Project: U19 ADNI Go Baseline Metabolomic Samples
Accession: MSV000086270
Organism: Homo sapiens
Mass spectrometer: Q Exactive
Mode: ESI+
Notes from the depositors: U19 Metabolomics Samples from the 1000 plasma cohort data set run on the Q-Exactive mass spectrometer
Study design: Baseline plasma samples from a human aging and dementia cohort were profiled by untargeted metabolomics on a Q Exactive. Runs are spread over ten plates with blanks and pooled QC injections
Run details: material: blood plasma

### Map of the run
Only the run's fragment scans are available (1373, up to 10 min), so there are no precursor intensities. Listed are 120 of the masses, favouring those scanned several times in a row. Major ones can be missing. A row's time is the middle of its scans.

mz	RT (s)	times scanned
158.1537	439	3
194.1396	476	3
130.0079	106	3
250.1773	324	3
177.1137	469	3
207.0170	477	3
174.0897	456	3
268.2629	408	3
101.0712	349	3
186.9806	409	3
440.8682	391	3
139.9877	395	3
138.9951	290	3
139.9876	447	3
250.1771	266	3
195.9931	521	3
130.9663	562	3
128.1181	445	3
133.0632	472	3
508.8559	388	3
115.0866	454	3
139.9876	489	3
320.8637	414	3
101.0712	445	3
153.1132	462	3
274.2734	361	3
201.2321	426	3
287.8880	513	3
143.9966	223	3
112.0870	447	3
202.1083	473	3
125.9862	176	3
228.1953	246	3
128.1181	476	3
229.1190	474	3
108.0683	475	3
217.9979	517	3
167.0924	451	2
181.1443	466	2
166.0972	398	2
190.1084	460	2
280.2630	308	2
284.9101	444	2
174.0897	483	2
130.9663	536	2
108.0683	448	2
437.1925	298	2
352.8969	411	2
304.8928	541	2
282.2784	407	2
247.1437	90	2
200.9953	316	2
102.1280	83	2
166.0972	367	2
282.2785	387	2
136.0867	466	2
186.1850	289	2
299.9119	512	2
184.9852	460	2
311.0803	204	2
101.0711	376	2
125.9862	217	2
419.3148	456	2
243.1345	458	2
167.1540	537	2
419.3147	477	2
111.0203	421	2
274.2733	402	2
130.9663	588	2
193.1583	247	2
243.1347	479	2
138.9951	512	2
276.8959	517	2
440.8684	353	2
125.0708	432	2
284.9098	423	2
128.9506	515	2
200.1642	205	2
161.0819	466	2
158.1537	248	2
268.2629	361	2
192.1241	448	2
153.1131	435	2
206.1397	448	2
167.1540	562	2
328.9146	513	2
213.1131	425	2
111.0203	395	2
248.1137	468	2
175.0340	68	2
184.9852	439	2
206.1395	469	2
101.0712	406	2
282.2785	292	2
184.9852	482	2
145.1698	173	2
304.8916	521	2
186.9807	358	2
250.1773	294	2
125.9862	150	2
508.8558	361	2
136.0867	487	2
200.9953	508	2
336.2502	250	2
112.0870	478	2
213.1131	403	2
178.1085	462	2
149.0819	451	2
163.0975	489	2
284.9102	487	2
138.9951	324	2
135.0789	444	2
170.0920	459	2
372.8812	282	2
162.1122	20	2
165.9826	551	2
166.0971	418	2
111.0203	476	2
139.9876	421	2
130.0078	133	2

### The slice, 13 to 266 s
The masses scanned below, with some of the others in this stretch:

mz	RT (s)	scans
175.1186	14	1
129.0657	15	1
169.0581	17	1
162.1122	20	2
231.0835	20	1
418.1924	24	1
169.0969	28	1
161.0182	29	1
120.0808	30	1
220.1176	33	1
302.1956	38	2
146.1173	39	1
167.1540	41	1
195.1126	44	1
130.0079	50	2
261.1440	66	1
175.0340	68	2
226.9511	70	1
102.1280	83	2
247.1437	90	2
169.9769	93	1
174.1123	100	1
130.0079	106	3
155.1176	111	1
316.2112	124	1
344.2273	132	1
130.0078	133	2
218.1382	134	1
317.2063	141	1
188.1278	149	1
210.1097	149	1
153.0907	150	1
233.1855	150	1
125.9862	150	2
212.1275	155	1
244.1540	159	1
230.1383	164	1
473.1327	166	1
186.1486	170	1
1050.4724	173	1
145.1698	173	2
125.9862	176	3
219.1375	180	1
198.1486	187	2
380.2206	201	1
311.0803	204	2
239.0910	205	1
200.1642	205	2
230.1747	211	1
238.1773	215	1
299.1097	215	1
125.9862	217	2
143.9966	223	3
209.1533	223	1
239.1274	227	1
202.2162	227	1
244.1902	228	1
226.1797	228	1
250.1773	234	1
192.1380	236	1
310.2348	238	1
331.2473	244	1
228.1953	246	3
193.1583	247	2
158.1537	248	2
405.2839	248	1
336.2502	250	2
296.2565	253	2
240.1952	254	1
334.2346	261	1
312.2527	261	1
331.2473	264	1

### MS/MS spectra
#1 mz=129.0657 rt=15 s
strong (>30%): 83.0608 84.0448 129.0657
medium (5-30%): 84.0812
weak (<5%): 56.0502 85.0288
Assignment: Composition C5H9N2O2+; not identified further. Class: Carboxylic acids and derivatives.
Annotated peaks: 83.0608 = C4H7N2+ (loss of CH2O2) | 84.0448 = C4H6NO+ (loss of CH3NO) | 129.0657 = C5H9N2O2+ (precursor)

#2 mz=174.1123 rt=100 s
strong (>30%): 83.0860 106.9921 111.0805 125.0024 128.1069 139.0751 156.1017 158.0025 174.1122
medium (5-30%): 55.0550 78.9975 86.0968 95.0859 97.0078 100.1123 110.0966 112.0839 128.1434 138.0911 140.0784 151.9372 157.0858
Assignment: Composition C8H16NO3+; not identified further.
Annotated peaks: 55.0550 = C4H7+ (loss of C4H9NO3) | 83.0860 = C6H11+ (loss of C2H5NO3) | 86.0968 = C5H12N+ (loss of C3H4O3) | 95.0859 = C7H11+ (loss of CH5NO3) | 100.1123 = C6H14N+ (loss of C2H2O3) | 110.0966 = C7H12N+ (loss of CH2O2 + H2O) | 111.0805 = C7H11O+ (loss of CH5NO2) | 128.1069 = C7H14NO+ (loss of CH2O2) | 138.0911 = C8H12NO+ (loss of 2 H2O) | 139.0751 = C8H11O2+ (loss of H2O + NH3) | 156.1017 = C8H14NO2+ (loss of H2O) | 157.0858 = C8H13O3+ (loss of NH3) | 174.1122 = C8H16NO3+ (precursor)

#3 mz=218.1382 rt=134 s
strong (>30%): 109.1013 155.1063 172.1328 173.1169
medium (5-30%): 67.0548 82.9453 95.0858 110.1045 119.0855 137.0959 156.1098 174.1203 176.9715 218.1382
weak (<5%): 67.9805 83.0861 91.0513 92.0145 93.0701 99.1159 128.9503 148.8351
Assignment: Composition C10H20NO4+; not identified further.
Annotated peaks: 67.0548 = C5H7+ (loss of C5H13NO4) | 95.0858 = C7H11+ (loss of C3H9NO4) | 109.1013 = C8H13+ (loss of C2H7NO4) | 119.0855 = C9H11+ | 137.0959 = C9H13O+ | 155.1063 = C9H15O2+ (loss of CH5NO2) | 172.1328 = C9H18NO2+ (loss of CH2O2) | 173.1169 = C9H17O3+ (loss of CH3NO) | 218.1382 = C10H20NO4+ (precursor)

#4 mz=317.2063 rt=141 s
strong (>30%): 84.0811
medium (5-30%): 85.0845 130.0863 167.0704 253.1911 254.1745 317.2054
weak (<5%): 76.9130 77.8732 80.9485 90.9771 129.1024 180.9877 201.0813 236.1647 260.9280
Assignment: C15H29N2O5+; most likely C15H28N2O5 as [M+H]+. No structure assigned. Class: Carboxylic acids and derivatives.
Annotated peaks: 84.0811 = C5H10N+ | 130.0863 = C6H12NO2+ (loss of C9H17NO3) | 167.0704 = C9H11O3+ | 236.1647 = C14H22NO2+ | 253.1911 = C14H25N2O2+ (loss of CH2O2 + H2O) | 254.1745 = C14H24NO3+ (loss of CH5NO2) | 317.2054 = C15H29N2O5+ (precursor)
Ranked candidates for C15H28N2O5 [M+H]+: 9-[[(5S)-5-amino-5-carboxypentyl]amino]-9-oxononanoic acid, NC(CCCCNC(=O)CCCCCCCC(=O)O)C(=O)O (34%) | 9-[[(1S)-5-amino-1-carboxypentyl]amino]-9-oxononanoic acid, NCCCCC(NC(=O)CCCCCCCC(=O)O)C(=O)O (in silico) (13%) | other (53%)

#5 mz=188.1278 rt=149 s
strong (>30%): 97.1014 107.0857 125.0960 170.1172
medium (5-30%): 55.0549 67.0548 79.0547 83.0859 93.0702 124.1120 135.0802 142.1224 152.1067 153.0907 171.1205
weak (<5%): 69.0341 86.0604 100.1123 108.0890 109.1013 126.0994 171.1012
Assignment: [M+H]+ of C9H17NO3; best candidate, uncertain: 9-amino-9-oxononanoic acid, NC(=O)CCCCCCCC(=O)O. Class: Fatty Acyls.
Annotated peaks: 55.0549 = C4H7+ (loss of C5H11NO3) | 67.0548 = C5H7+ (loss of C4H11NO3) | 79.0547 = C6H7+ | 83.0859 = C6H11+ (loss of C3H7NO3) | 93.0702 = C7H9+ | 97.1014 = C7H13+ (loss of C2H5NO3) | 107.0857 = C8H11+ | 109.1013 = C8H13+ (loss of CH5NO3) | 124.1120 = C8H14N+ (loss of CH2O2 + H2O) | 125.0960 = C8H13O+ (loss of CH5NO2) | 135.0802 = C9H11O+ (loss of 2 H2O + NH3) | 142.1224 = C8H16NO+ (loss of CH2O2) | 152.1067 = C9H14NO+ (loss of 2 H2O) | 153.0907 = C9H13O2+ (loss of H2O + NH3) | 170.1172 = C9H16NO2+ (loss of H2O) | 171.1012 = C9H15O3+ (loss of NH3)
Ranked candidates for C9H17NO3 [M+H]+: 9-amino-9-oxononanoic acid, NC(=O)CCCCCCCC(=O)O (52%) | 8-amino-7-oxononanoic acid, CC(N)C(=O)CCCCCC(=O)O (7%) | 8-amino-2-methyl-8-oxooctanoic acid, CC(CCCCCC(N)=O)C(=O)O (5%) | other (36%)

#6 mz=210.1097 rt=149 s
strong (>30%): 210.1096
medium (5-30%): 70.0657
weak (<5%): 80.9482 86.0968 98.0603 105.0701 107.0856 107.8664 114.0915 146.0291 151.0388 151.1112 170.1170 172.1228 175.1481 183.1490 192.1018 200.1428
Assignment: Appears at about the same time as scan 5, and the two masses fit one molecule, C9H17NO3, as [M+H]+ there and [M+Na]+ here. That would make the ion C9H17NNaO3+.
Annotated peaks: 70.0657 = C4H8N+ (loss of C5H9NaO3) | 86.0968 = C5H12N+ (loss of C4H5NaO3) | 98.0603 = C5H8NO+ (loss of C4H9NaO2) | 105.0701 = C8H9+ | 107.0856 = C8H11+ | 114.0915 = C6H12NO+ (loss of C3H5NaO2) | 170.1170 = C9H16NO2+ (loss of HNaO) | 210.1096 = C9H17NNaO3+ (precursor)

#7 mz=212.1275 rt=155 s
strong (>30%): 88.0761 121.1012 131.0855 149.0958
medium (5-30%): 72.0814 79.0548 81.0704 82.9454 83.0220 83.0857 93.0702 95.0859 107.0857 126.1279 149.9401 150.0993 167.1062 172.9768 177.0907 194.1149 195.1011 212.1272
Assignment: Tentative composition C11H18NO3+. Another ion of the same compound would help confirm this.
Annotated peaks: 72.0814 = C4H10N+ (loss of C7H8O3) | 79.0548 = C6H7+ (loss of C5H11NO3) | 81.0704 = C6H9+ (loss of C5H9NO3) | 83.0857 = C6H11+ (loss of C5H7NO3) | 88.0761 = C4H10NO+ (loss of C7H8O2) | 93.0702 = C7H9+ (loss of C4H9NO3) | 95.0859 = C7H11+ (loss of C4H7NO3) | 107.0857 = C8H11+ (loss of C3H7NO3) | 121.1012 = C9H13+ (loss of C2H5NO3) | 126.1279 = C8H16N+ (loss of C3H2O3) | 131.0855 = C10H11+ | 149.0958 = C10H13O+ (loss of CH5NO2) | 167.1062 = C10H15O2+ (loss of CH3NO) | 177.0907 = C11H13O2+ (loss of H2O + NH3) | 195.1011 = C11H15O3+ (loss of NH3) | 212.1272 = C11H18NO3+ (precursor)

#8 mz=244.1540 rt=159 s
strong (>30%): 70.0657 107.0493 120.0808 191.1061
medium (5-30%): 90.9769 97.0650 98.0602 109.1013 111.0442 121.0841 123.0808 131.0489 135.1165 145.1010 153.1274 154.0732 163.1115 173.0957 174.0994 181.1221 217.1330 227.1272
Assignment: Composition C12H22NO4+; not identified further.
Annotated peaks: 97.0650 = C6H9O+ (loss of C6H13NO3) | 107.0493 = C7H7O+ | 109.1013 = C8H13+ (loss of C4H9NO4) | 111.0442 = C6H7O2+ (loss of C6H15NO2) | 123.0808 = C8H11O+ (loss of C4H11NO3) | 131.0489 = C9H7O+ | 135.1165 = C10H15+ (loss of C2H7NO4) | 145.1010 = C11H13+ | 153.1274 = C10H17O+ (loss of C2H5NO3) | 163.1115 = C11H15O+ | 173.0957 = C12H13O+ | 181.1221 = C11H17O2+ (loss of CH5NO2) | 191.1061 = C12H15O2+ (loss of 2 H2O + NH3) | 227.1272 = C12H19O4+ (loss of NH3)

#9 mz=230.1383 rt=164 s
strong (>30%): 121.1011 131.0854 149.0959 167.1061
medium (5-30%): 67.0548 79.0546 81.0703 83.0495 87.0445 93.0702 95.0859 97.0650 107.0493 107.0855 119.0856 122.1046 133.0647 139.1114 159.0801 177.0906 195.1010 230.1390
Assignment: Composition C11H20NO4+; not identified further.
Annotated peaks: 67.0548 = C5H7+ (loss of C6H13NO4) | 79.0546 = C6H7+ (loss of C5H13NO4) | 81.0703 = C6H9+ (loss of C5H11NO4) | 83.0495 = C5H7O+ (loss of C6H13NO3) | 87.0445 = C4H7O2+ (loss of C7H13NO2) | 93.0702 = C7H9+ (loss of C4H11NO4) | 95.0859 = C7H11+ (loss of C4H9NO4) | 97.0650 = C6H9O+ (loss of C5H11NO3) | 107.0493 = C7H7O+ | 107.0855 = C8H11+ (loss of C3H9NO4) | 119.0856 = C9H11+ | 121.1011 = C9H13+ (loss of C2H7NO4) | 131.0854 = C10H11+ | 133.0647 = C9H9O+ | 139.1114 = C9H15O+ (loss of C2H5NO3) | 149.0959 = C10H13O+ | 159.0801 = C11H11O+ | 167.1061 = C10H15O2+ (loss of CH5NO2) | 177.0906 = C11H13O2+ (loss of 2 H2O + NH3) | 195.1010 = C11H15O3+ (loss of H2O + NH3) | 230.1390 = C11H20NO4+ (precursor)

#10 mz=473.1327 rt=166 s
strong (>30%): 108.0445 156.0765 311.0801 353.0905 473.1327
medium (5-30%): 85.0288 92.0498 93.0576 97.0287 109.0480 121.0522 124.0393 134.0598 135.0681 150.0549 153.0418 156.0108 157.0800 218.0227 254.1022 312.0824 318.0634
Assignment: C18H25N4O9S+; most likely C18H24N4O9S as [M+H]+. No structure assigned. Class: Benzene and substituted derivatives.
Annotated peaks: 85.0288 = C4H5O2+ | 92.0498 = C6H6N+ | 97.0287 = C5H5O2+ | 108.0445 = C6H6NO+ | 124.0393 = C6H6NO2+ | 134.0598 = C8H8NO+ | 150.0549 = C8H8NO2+ | 156.0108 = C6H6NO2S+ | 156.0765 = C6H10N3O2+ | 218.0227 = C6H8N3O4S+ | 254.1022 = C12H16NO5+ | 318.0634 = C12H16NO7S+ (loss of C6H9N3O2) | 473.1327 = C18H25N4O9S+ (precursor)
Ranked candidates for C18H24N4O9S [M+H]+: COc1cc(NS(=O)(=O)c2ccc(NC3OC(CO)C(O)C(O)C3O)cc2)nc(OC)n1 (in silico) (18%) | other (82%)

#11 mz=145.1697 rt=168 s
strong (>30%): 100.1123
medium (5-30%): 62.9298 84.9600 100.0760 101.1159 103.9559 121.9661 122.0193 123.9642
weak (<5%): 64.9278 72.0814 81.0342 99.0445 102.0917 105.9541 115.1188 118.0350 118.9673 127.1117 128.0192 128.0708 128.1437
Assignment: C8H21N2+; most likely C8H20N2 as [M+H]+. No structure assigned. Class: Organonitrogen compounds.
Annotated peaks: 72.0814 = C4H10N+ (loss of C4H11N) | 100.1123 = C6H14N+ (loss of C2H7N)
Ranked candidates for C8H20N2 [M+H]+: N,N'-diethylbutane-1,4-diamine, CCNCCCCNCC (28%) | other (72%)

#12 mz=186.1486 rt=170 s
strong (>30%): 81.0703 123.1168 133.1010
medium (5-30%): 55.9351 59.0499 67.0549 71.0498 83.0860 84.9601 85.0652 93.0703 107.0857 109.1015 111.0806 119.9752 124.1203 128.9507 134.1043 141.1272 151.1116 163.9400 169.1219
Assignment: C10H20NO2+; most likely C10H16O2 as [M+NH4]+. No structure assigned.
Annotated peaks: 59.0499 = C3H7O+ (loss of C7H13NO) | 67.0549 = C5H7+ (loss of C5H13NO2) | 71.0498 = C4H7O+ (loss of C6H13NO) | 81.0703 = C6H9+ (loss of C4H11NO2) | 83.0860 = C6H11+ (loss of C4H9NO2) | 85.0652 = C5H9O+ (loss of C5H11NO) | 93.0703 = C7H9+ | 107.0857 = C8H11+ | 109.1015 = C8H13+ (loss of C2H7NO2) | 111.0806 = C7H11O+ (loss of C3H9NO) | 123.1168 = C9H15+ (loss of CH5NO2) | 133.1010 = C10H13+ (loss of 2 H2O + NH3) | 141.1272 = C9H17O+ (loss of CH3NO) | 151.1116 = C10H15O+ (loss of H2O + NH3) | 169.1219 = C10H17O2+ (loss of NH3)
Ranked candidates for C10H16O2 [M+NH4]+: 3,6-dimethyl-octahydro-1-benzofuran-2-one, CC1CCC2C(C1)OC(=O)C2C (11%) | CC1COC(=O)C2C(C)CCC12 (7%) | Iridodial, CC(C=O)C1CCC(C)C1C=O (6%) | other (76%)

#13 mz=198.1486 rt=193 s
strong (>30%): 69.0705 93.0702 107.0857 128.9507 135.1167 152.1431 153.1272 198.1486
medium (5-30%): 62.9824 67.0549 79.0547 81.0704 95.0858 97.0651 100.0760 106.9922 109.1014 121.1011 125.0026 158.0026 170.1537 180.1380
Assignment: Composition C11H20NO2+; not identified further.
Annotated peaks: 67.0549 = C5H7+ (loss of C6H13NO2) | 69.0705 = C5H9+ (loss of C6H11NO2) | 79.0547 = C6H7+ (loss of C5H13NO2) | 81.0704 = C6H9+ (loss of C5H11NO2) | 93.0702 = C7H9+ (loss of C4H11NO2) | 95.0858 = C7H11+ (loss of C4H9NO2) | 97.0651 = C6H9O+ (loss of C5H11NO) | 100.0760 = C5H10NO+ (loss of C6H10O) | 107.0857 = C8H11+ (loss of C3H9NO2) | 109.1014 = C8H13+ (loss of C3H7NO2) | 121.1011 = C9H13+ (loss of C2H7NO2) | 135.1167 = C10H15+ (loss of CH5NO2) | 152.1431 = C10H18N+ (loss of CH2O2) | 153.1272 = C10H17O+ (loss of CH3NO) | 170.1537 = C10H20NO+ (loss of CO) | 180.1380 = C11H18NO+ (loss of H2O) | 198.1486 = C11H20NO2+ (precursor)

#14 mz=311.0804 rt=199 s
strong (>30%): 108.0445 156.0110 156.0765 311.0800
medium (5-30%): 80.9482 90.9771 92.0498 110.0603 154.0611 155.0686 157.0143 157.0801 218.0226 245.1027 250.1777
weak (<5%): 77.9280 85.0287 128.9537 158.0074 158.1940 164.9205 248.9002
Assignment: Level 3: C12H14N4O4S | [M+H]+ | Sulfadimethoxine or isomer | COc1cc(NS(=O)(=O)c2ccc(N)cc2)nc(OC)n1 The spectrum does not separate it from Sulfadoxine (COc1ncnc(NS(=O)(=O)c2ccc(N)cc2)c1OC). Belongs to Benzenoids > Benzene and substituted derivatives.
Annotated peaks: 92.0498 = C6H6N+ | 108.0445 = C6H6NO+ | 110.0603 = C6H8NO+ | 154.0611 = C6H8N3O2+ (loss of C6H7NO2S) | 156.0110 = C6H6NO2S+ (loss of C6H9N3O2) | 156.0765 = C6H10N3O2+ (loss of C6H5NO2S) | 218.0226 = C6H8N3O4S+ (loss of C6H7N) | 245.1027 = C12H13N4O2+ (loss of H2O2S) | 311.0800 = C12H15N4O4S+ (precursor)

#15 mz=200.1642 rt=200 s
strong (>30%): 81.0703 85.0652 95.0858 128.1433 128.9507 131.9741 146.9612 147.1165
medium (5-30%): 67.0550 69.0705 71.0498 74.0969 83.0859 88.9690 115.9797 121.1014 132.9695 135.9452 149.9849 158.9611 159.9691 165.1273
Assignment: Composition C11H22NO2+; not identified further.
Annotated peaks: 67.0550 = C5H7+ (loss of C6H15NO2) | 69.0705 = C5H9+ (loss of C6H13NO2) | 71.0498 = C4H7O+ (loss of C7H15NO) | 81.0703 = C6H9+ (loss of C5H13NO2) | 83.0859 = C6H11+ (loss of C5H11NO2) | 85.0652 = C5H9O+ (loss of C6H13NO) | 95.0858 = C7H11+ (loss of C4H11NO2) | 121.1014 = C9H13+ | 147.1165 = C11H15+ (loss of 2 H2O + NH3) | 165.1273 = C11H17O+ (loss of H2O + NH3)

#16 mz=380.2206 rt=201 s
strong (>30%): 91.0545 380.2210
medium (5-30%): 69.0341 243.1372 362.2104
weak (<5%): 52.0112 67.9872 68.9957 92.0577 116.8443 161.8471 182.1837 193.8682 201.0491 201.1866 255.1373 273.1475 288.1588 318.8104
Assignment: Composition C24H30NO3+; not identified further. Class: Piperidines.
Annotated peaks: 69.0341 = C4H5O+ | 91.0545 = C7H7+ | 243.1372 = C16H19O2+ (loss of C8H11NO) | 255.1373 = C17H19O2+ (loss of C7H11NO) | 288.1588 = C17H22NO3+ (loss of C7H8) | 380.2210 = C24H30NO3+ (precursor)

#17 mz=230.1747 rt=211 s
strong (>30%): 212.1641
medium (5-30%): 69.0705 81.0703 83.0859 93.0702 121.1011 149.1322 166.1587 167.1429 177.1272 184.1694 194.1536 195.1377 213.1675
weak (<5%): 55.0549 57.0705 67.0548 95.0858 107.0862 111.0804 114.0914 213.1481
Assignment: C12H24NO3+; most likely C12H23NO3 as [M+H]+. No structure assigned. Class: Fatty Acyls.
Annotated peaks: 69.0705 = C5H9+ (loss of C7H15NO3) | 81.0703 = C6H9+ (loss of C6H15NO3) | 83.0859 = C6H11+ (loss of C6H13NO3) | 93.0702 = C7H9+ | 95.0858 = C7H11+ (loss of C5H13NO3) | 121.1011 = C9H13+ | 149.1322 = C11H17+ | 166.1587 = C11H20N+ (loss of CH2O2 + H2O) | 167.1429 = C11H19O+ (loss of CH5NO2) | 177.1272 = C12H17O+ (loss of 2 H2O + NH3) | 184.1694 = C11H22NO+ (loss of CH2O2) | 194.1536 = C12H20NO+ (loss of 2 H2O) | 195.1377 = C12H19O2+ (loss of H2O + NH3) | 212.1641 = C12H22NO2+ (loss of H2O)
Ranked candidates for C12H23NO3 [M+H]+: 12-amino-12-oxododecanoic acid, NC(=O)CCCCCCCCCCC(=O)O (in silico) (21%) | other (79%)

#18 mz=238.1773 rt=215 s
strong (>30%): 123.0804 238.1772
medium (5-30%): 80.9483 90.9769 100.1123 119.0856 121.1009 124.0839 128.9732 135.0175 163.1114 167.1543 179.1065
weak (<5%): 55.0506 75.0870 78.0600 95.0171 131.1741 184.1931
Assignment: Composition C12H25NNaO2+; not identified further. Another ion of the same compound would help confirm this.
Annotated peaks: 100.1123 = C6H14N+ (loss of C6H11NaO2) | 119.0856 = C9H11+ | 121.1009 = C9H13+ | 123.0804 = C8H11O+ | 238.1772 = C12H25NNaO2+ (precursor)

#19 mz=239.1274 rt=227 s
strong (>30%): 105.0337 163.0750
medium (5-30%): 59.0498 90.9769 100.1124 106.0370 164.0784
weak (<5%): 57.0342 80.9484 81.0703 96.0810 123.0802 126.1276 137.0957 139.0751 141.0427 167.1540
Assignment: C13H19O4+; most likely C13H18O4 as [M+H]+. No structure assigned. Class: Benzene and substituted derivatives.
Annotated peaks: 59.0498 = C3H7O+ (loss of C10H12O3) | 105.0337 = C7H5O+ (loss of C6H14O3) | 163.0750 = C10H11O2+ (loss of C3H8O2)
Ranked candidates for C13H18O4 [M+H]+: 1-(1-hydroxypropan-2-yloxy)propan-2-yl benzoate, CC(CO)OCC(C)OC(=O)c1ccccc1 (5%) | 3-(3-hydroxypropoxy)propyl benzoate, O=C(OCCCOCCCO)c1ccccc1 (4%) | 1-(2-hydroxypropoxy)propan-2-yl benzoate, CC(O)COCC(C)OC(=O)c1ccccc1 (3%) | other (88%)

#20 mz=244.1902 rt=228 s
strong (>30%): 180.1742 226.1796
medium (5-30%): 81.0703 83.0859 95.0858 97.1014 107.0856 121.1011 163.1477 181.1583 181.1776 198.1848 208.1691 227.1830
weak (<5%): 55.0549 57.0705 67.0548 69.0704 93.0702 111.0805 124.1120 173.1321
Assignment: C13H26NO3+; most likely C13H25NO3 as [M+H]+. No structure assigned. Class: Fatty Acyls.
Annotated peaks: 81.0703 = C6H9+ (loss of C7H17NO3) | 83.0859 = C6H11+ (loss of C7H15NO3) | 93.0702 = C7H9+ | 95.0858 = C7H11+ (loss of C6H15NO3) | 97.1014 = C7H13+ (loss of C6H13NO3) | 107.0856 = C8H11+ | 121.1011 = C9H13+ | 163.1477 = C12H19+ | 173.1321 = C13H17+ | 180.1742 = C12H22N+ (loss of CH2O2 + H2O) | 181.1583 = C12H21O+ (loss of CH5NO2) | 198.1848 = C12H24NO+ (loss of CH2O2) | 208.1691 = C13H22NO+ (loss of 2 H2O) | 226.1796 = C13H24NO2+ (loss of H2O)
Ranked candidates for C13H25NO3 [M+H]+: 13-amino-13-oxotridecanoic acid, NC(=O)CCCCCCCCCCCC(=O)O (in silico) (21%) | other (79%)

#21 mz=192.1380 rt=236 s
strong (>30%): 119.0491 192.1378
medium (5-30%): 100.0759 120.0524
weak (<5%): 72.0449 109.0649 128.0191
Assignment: Composition C12H18NO+; not identified further. Class: Benzene and substituted derivatives.
Annotated peaks: 100.0759 = C5H10NO+ (loss of C7H8) | 119.0491 = C8H7O+ (loss of C4H11N) | 192.1378 = C12H18NO+ (precursor)

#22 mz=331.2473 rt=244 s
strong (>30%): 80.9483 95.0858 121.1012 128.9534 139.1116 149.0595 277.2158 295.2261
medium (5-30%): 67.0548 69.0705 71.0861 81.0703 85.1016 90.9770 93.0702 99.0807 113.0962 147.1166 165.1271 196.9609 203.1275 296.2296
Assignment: C18H35O5+; most likely C18H34O5 as [M+H]+. No structure assigned.
Annotated peaks: 67.0548 = C5H7+ | 69.0705 = C5H9+ | 71.0861 = C5H11+ | 81.0703 = C6H9+ | 85.1016 = C6H13+ | 93.0702 = C7H9+ | 95.0858 = C7H11+ | 99.0807 = C6H11O+ | 113.0962 = C7H13O+ | 121.1012 = C9H13+ | 139.1116 = C9H15O+ (loss of C9H20O4) | 147.1166 = C11H15+ | 149.0595 = C9H9O2+ | 165.1271 = C11H17O+ | 203.1275 = C10H19O4+ (loss of C8H16O) | 277.2158 = C18H29O2+ (loss of 3 H2O) | 295.2261 = C18H31O3+ (loss of 2 H2O)

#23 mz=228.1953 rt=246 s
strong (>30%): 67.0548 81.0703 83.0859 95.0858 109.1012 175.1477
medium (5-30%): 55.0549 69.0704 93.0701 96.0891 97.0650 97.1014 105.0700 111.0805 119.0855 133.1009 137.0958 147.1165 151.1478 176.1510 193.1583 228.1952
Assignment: Composition C13H26NO2+; not identified further. Class: Fatty Acyls.
Annotated peaks: 55.0549 = C4H7+ (loss of C9H19NO2) | 67.0548 = C5H7+ (loss of C8H19NO2) | 69.0704 = C5H9+ (loss of C8H17NO2) | 81.0703 = C6H9+ (loss of C7H17NO2) | 83.0859 = C6H11+ (loss of C7H15NO2) | 93.0701 = C7H9+ | 95.0858 = C7H11+ (loss of C6H15NO2) | 97.0650 = C6H9O+ (loss of C7H17NO) | 97.1014 = C7H13+ (loss of C6H13NO2) | 105.0700 = C8H9+ | 109.1012 = C8H13+ (loss of C5H13NO2) | 111.0805 = C7H11O+ (loss of C6H15NO) | 119.0855 = C9H11+ | 133.1009 = C10H13+ | 147.1165 = C11H15+ | 151.1478 = C11H19+ (loss of C2H7NO2) | 175.1477 = C13H19+ (loss of 2 H2O + NH3) | 193.1583 = C13H21O+ (loss of H2O + NH3) | 228.1952 = C13H26NO2+ (precursor)

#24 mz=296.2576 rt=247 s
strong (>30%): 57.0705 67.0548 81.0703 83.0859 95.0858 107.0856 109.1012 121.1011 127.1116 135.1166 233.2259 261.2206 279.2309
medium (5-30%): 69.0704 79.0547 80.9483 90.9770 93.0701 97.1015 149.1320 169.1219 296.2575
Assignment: Composition C18H34NO2+; not identified further.
Annotated peaks: 57.0705 = C4H9+ | 67.0548 = C5H7+ | 69.0704 = C5H9+ | 79.0547 = C6H7+ | 81.0703 = C6H9+ | 83.0859 = C6H11+ | 93.0701 = C7H9+ | 95.0858 = C7H11+ | 97.1015 = C7H13+ (loss of C11H21NO2) | 107.0856 = C8H11+ (loss of C10H23NO2) | 109.1012 = C8H13+ (loss of C10H21NO2) | 121.1011 = C9H13+ (loss of C9H21NO2) | 127.1116 = C8H15O+ (loss of C10H19NO) | 135.1166 = C10H15+ (loss of C8H19NO2) | 149.1320 = C11H17+ (loss of C7H17NO2) | 169.1219 = C10H17O2+ (loss of C8H17N) | 233.2259 = C17H29+ (loss of CH5NO2) | 261.2206 = C18H29O+ (loss of H2O + NH3) | 296.2575 = C18H34NO2+ (precursor)

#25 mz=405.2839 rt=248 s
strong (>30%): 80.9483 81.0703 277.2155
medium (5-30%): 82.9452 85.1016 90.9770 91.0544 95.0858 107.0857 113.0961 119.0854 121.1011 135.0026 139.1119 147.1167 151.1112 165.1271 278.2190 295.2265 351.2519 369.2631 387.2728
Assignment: C21H41O7+; most likely C21H40O7 as [M+H]+. No structure assigned. Class: Fatty Acyls.
Annotated peaks: 81.0703 = C6H9+ | 85.1016 = C6H13+ | 91.0544 = C7H7+ | 95.0858 = C7H11+ | 107.0857 = C8H11+ | 113.0961 = C7H13O+ | 119.0854 = C9H11+ | 121.1011 = C9H13+ | 139.1119 = C9H15O+ | 147.1167 = C11H15+ | 151.1112 = C10H15O+ | 165.1271 = C11H17O+ | 277.2155 = C18H29O2+ | 295.2265 = C18H31O3+ | 369.2631 = C21H37O5+ (loss of 2 H2O)

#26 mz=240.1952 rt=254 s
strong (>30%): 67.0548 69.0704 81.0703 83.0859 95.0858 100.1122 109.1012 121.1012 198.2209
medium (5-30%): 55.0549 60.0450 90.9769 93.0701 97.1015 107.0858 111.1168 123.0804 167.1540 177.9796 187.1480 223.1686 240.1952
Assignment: Composition C14H26NO2+; not identified further.
Annotated peaks: 55.0549 = C4H7+ (loss of C10H19NO2) | 67.0548 = C5H7+ (loss of C9H19NO2) | 69.0704 = C5H9+ (loss of C9H17NO2) | 81.0703 = C6H9+ (loss of C8H17NO2) | 83.0859 = C6H11+ (loss of C8H15NO2) | 93.0701 = C7H9+ (loss of C7H17NO2) | 95.0858 = C7H11+ (loss of C7H15NO2) | 97.1015 = C7H13+ (loss of C7H13NO2) | 107.0858 = C8H11+ (loss of C6H15NO2) | 109.1012 = C8H13+ (loss of C6H13NO2) | 111.1168 = C8H15+ (loss of C6H11NO2) | 121.1012 = C9H13+ (loss of C5H13NO2) | 123.0804 = C8H11O+ (loss of C6H15NO) | 187.1480 = C14H19+ (loss of 2 H2O + NH3) | 223.1686 = C14H23O2+ (loss of NH3) | 240.1952 = C14H26NO2+ (precursor)

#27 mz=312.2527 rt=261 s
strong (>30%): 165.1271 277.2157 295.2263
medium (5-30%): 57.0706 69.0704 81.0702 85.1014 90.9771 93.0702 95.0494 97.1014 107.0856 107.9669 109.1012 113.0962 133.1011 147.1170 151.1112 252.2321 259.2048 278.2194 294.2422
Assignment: Composition C18H34NO3+; not identified further.
Annotated peaks: 57.0706 = C4H9+ | 69.0704 = C5H9+ | 81.0702 = C6H9+ | 85.1014 = C6H13+ | 93.0702 = C7H9+ | 95.0494 = C6H7O+ | 97.1014 = C7H13+ | 107.0856 = C8H11+ | 109.1012 = C8H13+ | 113.0962 = C7H13O+ (loss of C11H21NO2) | 133.1011 = C10H13+ | 147.1170 = C11H15+ | 151.1112 = C10H15O+ (loss of C8H19NO2) | 165.1271 = C11H17O+ (loss of C7H17NO2) | 252.2321 = C16H30NO+ (loss of C2H4O2) | 259.2048 = C18H27O+ (loss of 2 H2O + NH3) | 277.2157 = C18H29O2+ (loss of H2O + NH3) | 294.2422 = C18H32NO2+ (loss of H2O) | 295.2263 = C18H31O3+ (loss of NH3)

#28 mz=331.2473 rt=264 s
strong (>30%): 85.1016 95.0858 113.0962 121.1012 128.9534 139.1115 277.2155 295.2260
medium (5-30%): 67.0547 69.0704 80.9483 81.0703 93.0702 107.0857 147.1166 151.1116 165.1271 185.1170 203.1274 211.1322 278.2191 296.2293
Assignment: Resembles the [M+H]+ spectrum of FA 18:1;O2 (m/z 315.2530); the precursor differs by +O. (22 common, 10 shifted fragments) Ion C18H35O5+, neutral C18H34O5. The link is tentative.
Annotated peaks: 67.0547 = C5H7+ | 69.0704 = C5H9+ | 81.0703 = C6H9+ | 85.1016 = C6H13+ | 93.0702 = C7H9+ | 95.0858 = C7H11+ | 107.0857 = C8H11+ | 113.0962 = C7H13O+ | 121.1012 = C9H13+ | 139.1115 = C9H15O+ (loss of C9H20O4) | 147.1166 = C11H15+ | 151.1116 = C10H15O+ | 165.1271 = C11H17O+ | 203.1274 = C10H19O4+ (loss of C8H16O) | 277.2155 = C18H29O2+ (loss of 3 H2O) | 295.2260 = C18H31O3+ (loss of 2 H2O)

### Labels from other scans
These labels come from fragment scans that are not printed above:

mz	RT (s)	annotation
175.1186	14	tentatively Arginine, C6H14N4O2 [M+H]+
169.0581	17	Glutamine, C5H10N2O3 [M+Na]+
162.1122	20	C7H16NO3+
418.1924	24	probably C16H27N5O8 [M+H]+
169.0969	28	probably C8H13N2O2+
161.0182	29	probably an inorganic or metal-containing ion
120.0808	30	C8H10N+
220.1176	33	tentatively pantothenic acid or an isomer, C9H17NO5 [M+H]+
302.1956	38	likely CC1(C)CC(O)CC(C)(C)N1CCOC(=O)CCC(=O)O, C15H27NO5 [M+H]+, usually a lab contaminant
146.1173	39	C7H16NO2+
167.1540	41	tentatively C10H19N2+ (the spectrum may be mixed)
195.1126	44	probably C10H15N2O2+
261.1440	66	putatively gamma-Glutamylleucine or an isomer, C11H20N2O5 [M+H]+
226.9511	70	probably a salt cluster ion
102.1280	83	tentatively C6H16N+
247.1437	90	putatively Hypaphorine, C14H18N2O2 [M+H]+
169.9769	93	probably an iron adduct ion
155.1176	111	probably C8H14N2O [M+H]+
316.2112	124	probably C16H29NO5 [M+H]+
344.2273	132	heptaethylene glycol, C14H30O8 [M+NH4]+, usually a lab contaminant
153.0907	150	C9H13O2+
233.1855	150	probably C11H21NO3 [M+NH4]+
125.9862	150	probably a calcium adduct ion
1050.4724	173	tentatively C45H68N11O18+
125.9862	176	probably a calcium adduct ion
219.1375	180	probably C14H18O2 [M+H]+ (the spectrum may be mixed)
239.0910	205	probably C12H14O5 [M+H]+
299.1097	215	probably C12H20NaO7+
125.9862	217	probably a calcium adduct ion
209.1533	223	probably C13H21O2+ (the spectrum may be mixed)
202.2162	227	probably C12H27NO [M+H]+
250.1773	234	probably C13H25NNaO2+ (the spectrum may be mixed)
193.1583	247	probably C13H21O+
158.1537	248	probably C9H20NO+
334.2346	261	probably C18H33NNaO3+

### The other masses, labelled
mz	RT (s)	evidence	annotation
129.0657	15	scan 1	C5H9N2O2+
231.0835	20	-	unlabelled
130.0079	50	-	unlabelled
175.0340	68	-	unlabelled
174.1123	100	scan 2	C8H16NO3+
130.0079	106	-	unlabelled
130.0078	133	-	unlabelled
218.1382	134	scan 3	C10H20NO4+
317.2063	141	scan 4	probably C15H28N2O5 [M+H]+
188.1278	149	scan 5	tentatively 9-amino-9-oxononanoic acid, C9H17NO3 [M+H]+
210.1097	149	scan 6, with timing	probably [M+Na]+ of the molecule that gives 188.1278 (tentatively 9-amino-9-oxononanoic acid)
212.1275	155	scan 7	tentatively C11H18NO3+
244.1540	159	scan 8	C12H22NO4+
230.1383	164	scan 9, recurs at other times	C11H20NO4+ (perhaps background, or a peak's tail)
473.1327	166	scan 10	probably C18H24N4O9S [M+H]+
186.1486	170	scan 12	probably C10H16O2 [M+NH4]+
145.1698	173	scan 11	probably C8H20N2 [M+H]+
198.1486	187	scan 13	C11H20NO2+
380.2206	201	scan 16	C24H30NO3+
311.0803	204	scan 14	tentatively Sulfadimethoxine or an isomer, C12H14N4O4S [M+H]+, often an added standard
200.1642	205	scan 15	C11H22NO2+
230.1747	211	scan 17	probably C12H23NO3 [M+H]+
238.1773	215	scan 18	probably C12H25NNaO2+
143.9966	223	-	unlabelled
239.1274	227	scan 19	probably C13H18O4 [M+H]+
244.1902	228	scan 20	probably C13H25NO3 [M+H]+
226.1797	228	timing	probably [M+H-H2O]+ of the molecule that gives 244.1902 (C13H25NO3)
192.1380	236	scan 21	C12H18NO+
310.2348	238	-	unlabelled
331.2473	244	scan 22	probably C18H34O5 [M+H]+
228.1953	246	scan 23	C13H26NO2+
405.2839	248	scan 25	probably C21H40O7 [M+H]+
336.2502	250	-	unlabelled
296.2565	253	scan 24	C18H34NO2+
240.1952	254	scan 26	C14H26NO2+
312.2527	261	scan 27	C18H34NO3+
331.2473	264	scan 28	probably C18H34O5 [M+H]+

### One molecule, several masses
- At 149 s, 2 masses probably come from one molecule, tentatively 9-amino-9-oxononanoic acid (C9H17NO3): 188.1278 [M+H]+ and 210.1097 [M+Na]+.
- At 228 s, 2 masses probably come from one molecule, C13H25NO3: 244.1902 [M+H]+ and 226.1797 [M+H-H2O]+.